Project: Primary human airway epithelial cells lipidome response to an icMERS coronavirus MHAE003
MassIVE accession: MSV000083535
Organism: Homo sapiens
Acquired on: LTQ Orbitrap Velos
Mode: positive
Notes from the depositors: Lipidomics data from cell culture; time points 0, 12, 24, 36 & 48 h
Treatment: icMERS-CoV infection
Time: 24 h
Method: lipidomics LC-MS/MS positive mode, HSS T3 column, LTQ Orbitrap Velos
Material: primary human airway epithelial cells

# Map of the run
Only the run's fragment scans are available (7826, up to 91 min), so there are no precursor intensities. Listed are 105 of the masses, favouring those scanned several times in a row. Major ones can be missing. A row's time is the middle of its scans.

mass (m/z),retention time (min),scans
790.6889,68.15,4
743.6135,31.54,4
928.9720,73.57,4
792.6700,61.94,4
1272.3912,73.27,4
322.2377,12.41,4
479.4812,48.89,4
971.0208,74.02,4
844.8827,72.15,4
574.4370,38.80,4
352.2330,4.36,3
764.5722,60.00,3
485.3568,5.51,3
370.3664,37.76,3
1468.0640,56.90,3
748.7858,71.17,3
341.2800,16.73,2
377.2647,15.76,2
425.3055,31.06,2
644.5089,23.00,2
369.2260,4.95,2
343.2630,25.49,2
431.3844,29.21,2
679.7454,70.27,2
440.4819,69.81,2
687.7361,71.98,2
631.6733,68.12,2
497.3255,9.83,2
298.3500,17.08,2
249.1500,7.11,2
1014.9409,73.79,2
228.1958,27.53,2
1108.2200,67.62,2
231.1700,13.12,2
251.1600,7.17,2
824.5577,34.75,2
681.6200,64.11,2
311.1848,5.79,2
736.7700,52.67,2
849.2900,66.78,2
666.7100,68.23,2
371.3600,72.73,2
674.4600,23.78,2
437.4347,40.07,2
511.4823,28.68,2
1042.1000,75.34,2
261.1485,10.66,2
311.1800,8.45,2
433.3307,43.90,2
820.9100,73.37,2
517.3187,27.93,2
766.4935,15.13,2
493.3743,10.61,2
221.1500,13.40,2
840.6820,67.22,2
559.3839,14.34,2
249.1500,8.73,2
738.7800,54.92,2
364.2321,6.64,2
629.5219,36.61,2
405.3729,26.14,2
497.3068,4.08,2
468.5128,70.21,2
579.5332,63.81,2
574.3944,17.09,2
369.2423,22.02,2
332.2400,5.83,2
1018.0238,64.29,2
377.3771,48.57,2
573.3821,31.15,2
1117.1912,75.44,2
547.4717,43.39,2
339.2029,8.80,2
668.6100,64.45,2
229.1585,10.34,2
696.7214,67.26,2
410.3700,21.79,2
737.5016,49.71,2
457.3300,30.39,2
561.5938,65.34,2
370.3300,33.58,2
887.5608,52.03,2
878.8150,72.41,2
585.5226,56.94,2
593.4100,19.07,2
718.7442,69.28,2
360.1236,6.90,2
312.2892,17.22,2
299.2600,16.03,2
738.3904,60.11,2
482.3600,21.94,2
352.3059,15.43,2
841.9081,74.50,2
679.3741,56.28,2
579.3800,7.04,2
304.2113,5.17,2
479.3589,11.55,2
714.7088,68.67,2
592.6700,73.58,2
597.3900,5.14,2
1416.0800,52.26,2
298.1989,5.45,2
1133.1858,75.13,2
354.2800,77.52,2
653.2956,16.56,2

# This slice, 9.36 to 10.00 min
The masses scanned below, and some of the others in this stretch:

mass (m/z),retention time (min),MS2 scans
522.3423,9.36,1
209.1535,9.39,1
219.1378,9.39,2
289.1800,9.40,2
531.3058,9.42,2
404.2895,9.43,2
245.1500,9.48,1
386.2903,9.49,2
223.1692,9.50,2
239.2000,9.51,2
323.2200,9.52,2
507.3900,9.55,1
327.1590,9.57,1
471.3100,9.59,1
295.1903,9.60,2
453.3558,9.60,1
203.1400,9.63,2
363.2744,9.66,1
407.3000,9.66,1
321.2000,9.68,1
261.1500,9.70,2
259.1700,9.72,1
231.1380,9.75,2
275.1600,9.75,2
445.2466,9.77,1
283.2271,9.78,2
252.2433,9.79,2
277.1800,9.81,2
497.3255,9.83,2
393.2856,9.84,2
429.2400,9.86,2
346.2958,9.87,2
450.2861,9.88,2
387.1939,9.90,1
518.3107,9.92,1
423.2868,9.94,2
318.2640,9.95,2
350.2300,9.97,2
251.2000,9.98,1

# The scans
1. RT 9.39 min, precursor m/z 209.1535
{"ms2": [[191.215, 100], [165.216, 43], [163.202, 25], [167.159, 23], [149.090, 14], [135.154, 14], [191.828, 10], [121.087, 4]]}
Tentative composition C13H21O2+. A better scan would help confirm this. Much of the strong signal is not assigned to this ion.

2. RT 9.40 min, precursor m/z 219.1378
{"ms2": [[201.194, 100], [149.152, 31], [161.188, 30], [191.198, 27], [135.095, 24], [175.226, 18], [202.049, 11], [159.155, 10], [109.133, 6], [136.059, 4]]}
Composition C14H19O2+; not identified further. A better scan would help confirm this. Much of the strong signal is not assigned to this ion.

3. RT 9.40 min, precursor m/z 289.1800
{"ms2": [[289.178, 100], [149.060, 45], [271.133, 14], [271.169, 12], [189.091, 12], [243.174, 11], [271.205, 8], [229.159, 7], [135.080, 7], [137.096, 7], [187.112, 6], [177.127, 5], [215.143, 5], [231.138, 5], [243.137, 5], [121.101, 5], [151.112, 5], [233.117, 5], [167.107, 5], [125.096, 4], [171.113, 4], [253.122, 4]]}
Precursor loses H2O to 271.169, CH2O2 to 243.174, C4H8 to 233.117, C2H4O2 to 229.159. Low-mass fragments fit 121.101 C9H13+. Formula: undetermined. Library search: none.

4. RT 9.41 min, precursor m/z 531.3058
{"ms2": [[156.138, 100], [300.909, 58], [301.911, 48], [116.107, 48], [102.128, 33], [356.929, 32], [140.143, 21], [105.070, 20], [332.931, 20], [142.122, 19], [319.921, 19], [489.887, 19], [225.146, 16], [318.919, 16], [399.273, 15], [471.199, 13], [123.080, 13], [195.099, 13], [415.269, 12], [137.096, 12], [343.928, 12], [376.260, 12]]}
Low-mass fragments fit 140.143 C9H18N+, 105.070 C8H9+, 102.128 C6H16N+. Formula: undetermined. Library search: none.

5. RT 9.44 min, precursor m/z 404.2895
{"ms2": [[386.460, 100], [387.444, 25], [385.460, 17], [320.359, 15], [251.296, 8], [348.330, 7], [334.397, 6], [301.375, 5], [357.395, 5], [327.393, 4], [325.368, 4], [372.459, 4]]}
Composition C23H38N3O3+; not identified further. A better scan would help confirm this.

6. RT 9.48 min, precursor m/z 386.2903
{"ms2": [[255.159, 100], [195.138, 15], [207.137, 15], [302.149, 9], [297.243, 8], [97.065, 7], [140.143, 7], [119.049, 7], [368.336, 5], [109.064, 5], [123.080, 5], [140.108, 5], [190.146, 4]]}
Ranked ion formulas (unconfirmed): C21H40NO5+ 0.63. Assuming C21H40NO5+: assigned product ions: 297.243 C18H33O3+, 255.159 C14H23O4+, 207.137 C13H19O2+, 195.138 C12H19O2+, 140.143 C9H18N+, 140.108 C8H14NO+, 123.080 C8H11O+, 119.049 C8H7O+, 109.064 C7H9O+, 97.065 C6H9O+. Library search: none.

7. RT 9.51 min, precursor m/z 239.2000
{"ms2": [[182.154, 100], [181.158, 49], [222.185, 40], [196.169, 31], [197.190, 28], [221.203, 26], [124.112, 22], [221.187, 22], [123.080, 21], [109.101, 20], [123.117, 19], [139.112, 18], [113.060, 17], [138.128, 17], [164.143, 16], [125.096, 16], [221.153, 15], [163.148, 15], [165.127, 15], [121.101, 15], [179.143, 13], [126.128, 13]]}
Ion C15H27O2+, likely [M+H]+ of C15H26O2; structure open.

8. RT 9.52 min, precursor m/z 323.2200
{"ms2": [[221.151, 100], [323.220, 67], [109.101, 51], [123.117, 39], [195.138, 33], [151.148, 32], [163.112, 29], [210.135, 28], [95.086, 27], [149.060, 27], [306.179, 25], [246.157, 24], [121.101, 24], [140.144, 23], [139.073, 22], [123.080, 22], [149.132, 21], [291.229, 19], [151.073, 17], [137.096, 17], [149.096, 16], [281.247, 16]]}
Low-mass fragments fit 151.148 C11H19+, 149.132 C11H17+, 140.144 C9H18N+, 137.096 C9H13O+, 123.117 C9H15+, 121.101 C9H13+, 109.101 C8H13+, 95.086 C7H11+. Formula: undetermined. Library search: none.

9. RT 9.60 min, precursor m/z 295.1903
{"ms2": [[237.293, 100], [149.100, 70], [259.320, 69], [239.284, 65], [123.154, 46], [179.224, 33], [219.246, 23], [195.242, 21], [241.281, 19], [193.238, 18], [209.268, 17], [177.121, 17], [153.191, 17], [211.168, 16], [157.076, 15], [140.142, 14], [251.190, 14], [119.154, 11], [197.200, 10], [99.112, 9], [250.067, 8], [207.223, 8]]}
Tentative composition C17H27O4+. A better scan would help confirm this. Much of the strong signal is not assigned to this ion.

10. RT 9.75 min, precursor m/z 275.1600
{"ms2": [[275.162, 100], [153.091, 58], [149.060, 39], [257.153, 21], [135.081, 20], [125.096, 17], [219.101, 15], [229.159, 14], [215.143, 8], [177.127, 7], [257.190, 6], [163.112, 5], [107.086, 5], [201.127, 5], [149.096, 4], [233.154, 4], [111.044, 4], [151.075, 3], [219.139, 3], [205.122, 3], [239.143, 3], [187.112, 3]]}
Low-mass fragments fit 107.086 C8H11+. Formula: undetermined. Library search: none.

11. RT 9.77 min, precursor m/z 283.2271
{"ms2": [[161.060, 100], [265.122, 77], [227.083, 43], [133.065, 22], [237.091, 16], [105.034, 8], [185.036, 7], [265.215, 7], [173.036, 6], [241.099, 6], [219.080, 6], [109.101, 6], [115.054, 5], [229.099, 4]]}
Low-mass fragments fit 109.101 C8H13+. Formula: undetermined. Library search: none.

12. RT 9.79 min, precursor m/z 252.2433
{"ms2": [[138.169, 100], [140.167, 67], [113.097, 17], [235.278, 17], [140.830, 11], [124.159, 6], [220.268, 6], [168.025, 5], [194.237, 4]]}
Composition C15H30N3+; not identified further. A better scan would help confirm this. Much of the strong signal is not assigned to this ion.

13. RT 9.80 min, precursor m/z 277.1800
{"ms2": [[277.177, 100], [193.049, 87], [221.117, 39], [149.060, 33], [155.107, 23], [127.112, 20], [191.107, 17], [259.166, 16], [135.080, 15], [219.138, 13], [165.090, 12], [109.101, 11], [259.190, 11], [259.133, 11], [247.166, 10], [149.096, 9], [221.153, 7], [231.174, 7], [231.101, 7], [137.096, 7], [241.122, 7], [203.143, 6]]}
Precursor loses C4H8 to 221.117. Low-mass fragments fit 109.101 C8H13+. Formula: undetermined. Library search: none.

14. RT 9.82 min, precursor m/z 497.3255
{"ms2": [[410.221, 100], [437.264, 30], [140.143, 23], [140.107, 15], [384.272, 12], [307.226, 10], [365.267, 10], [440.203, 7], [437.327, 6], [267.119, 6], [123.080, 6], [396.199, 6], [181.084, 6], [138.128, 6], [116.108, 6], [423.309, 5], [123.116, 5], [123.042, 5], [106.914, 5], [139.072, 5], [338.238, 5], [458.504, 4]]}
Low-mass fragments fit 140.143 C9H18N+, 138.128 C9H16N+, 116.108 C6H14NO+. Formula: undetermined. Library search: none.

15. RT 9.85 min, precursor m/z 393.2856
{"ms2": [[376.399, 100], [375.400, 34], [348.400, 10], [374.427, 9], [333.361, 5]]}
Tentative composition C21H37N4O3+. A better scan would help confirm this. Much of the strong signal is not assigned to this ion.

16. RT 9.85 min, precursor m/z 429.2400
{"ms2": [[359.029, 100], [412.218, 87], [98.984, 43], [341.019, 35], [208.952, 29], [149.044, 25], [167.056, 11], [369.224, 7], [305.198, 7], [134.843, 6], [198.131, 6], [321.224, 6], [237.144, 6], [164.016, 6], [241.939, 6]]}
Likely siloxane background ion. Estimated probability 0.95.

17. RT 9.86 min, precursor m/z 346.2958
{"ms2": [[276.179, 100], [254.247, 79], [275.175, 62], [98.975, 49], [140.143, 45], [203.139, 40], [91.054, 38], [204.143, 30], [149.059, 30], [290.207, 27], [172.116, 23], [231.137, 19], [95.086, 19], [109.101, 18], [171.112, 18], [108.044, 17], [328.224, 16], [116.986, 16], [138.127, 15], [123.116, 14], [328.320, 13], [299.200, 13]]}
Low-mass fragments fit 140.143 C9H18N+, 138.127 C9H16N+, 123.116 C9H15+, 109.101 C8H13+, 95.086 C7H11+, 91.054 C7H7+. Possible markers: 91.054 (benzyl or tropylium). Formula: undetermined. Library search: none.

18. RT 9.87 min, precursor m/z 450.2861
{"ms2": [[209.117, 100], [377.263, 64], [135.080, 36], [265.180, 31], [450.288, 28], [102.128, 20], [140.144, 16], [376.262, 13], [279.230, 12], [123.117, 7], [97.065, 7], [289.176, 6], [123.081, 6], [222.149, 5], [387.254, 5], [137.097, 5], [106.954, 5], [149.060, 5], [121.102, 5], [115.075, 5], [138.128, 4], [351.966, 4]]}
Low-mass fragments fit 140.144 C9H18N+, 123.117 C9H15+, 102.128 C6H16N+. Formula: undetermined. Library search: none.

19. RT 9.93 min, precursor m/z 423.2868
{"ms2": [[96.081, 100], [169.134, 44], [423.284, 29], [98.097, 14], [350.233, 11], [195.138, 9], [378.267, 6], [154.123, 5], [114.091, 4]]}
Low-mass fragments fit 98.097 C6H12N+, 96.081 C6H10N+. Ranked ion formulas (unconfirmed): C23H39N2O5+ 0.10. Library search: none.

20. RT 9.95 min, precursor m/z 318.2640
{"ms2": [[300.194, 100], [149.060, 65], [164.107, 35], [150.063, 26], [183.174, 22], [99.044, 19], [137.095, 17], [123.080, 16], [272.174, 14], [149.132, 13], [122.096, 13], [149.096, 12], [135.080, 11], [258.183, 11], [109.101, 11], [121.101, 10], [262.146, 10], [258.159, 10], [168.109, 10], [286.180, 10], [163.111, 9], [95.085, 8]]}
Low-mass fragments fit 109.101 C8H13+, 95.085 C7H11+. Formula: undetermined. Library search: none.

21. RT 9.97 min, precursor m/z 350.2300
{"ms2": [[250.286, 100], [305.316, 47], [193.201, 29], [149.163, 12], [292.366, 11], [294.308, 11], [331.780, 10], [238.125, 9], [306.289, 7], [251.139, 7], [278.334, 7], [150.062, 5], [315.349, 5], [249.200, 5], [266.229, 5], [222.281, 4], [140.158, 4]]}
Tentative composition C20H32NO4+. A better scan would help confirm this.

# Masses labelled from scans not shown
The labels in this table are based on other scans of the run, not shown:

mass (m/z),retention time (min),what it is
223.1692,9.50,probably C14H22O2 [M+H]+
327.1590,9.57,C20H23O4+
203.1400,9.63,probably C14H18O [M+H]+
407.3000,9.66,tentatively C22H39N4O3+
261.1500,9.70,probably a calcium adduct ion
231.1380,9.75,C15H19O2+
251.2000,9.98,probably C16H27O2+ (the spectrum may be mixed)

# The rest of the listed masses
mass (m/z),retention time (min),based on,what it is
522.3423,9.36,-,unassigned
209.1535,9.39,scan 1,tentatively C13H21O2+ (the spectrum may be mixed)
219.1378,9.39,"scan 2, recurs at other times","probably C14H19O2+ (the spectrum may be mixed) (perhaps background, or a peak's tail)"
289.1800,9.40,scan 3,unassigned
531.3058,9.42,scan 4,unassigned
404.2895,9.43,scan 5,probably C23H38N3O3+
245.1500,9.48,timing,probably [M+Na]+ of the molecule that gives 223.1692 (C14H22O2)
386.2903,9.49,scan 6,unassigned
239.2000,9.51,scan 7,probably C15H26O2 [M+H]+
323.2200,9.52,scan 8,unassigned
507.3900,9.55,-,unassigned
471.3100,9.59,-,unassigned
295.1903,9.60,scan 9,tentatively C17H27O4+ (the spectrum may be mixed)
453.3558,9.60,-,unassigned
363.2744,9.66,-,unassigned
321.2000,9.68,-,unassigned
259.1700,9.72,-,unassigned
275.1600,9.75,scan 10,unassigned
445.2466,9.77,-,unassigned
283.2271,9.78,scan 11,unassigned
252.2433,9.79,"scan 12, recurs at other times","probably C15H30N3+ (the spectrum may be mixed) (perhaps background, or a peak's tail)"
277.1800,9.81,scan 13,unassigned
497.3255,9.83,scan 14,unassigned
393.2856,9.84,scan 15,tentatively C21H37N4O3+ (the spectrum may be mixed)
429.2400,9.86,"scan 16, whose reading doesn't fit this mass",unassigned
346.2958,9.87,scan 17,unassigned
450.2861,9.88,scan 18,unassigned
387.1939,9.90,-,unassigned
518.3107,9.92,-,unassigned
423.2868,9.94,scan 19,unassigned
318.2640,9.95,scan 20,unassigned
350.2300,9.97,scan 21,tentatively C20H32NO4+

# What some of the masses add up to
- At 9.50 min, 2 masses probably come from one molecule, C14H22O2: 223.1692 [M+H]+ and 245.1500 [M+Na]+.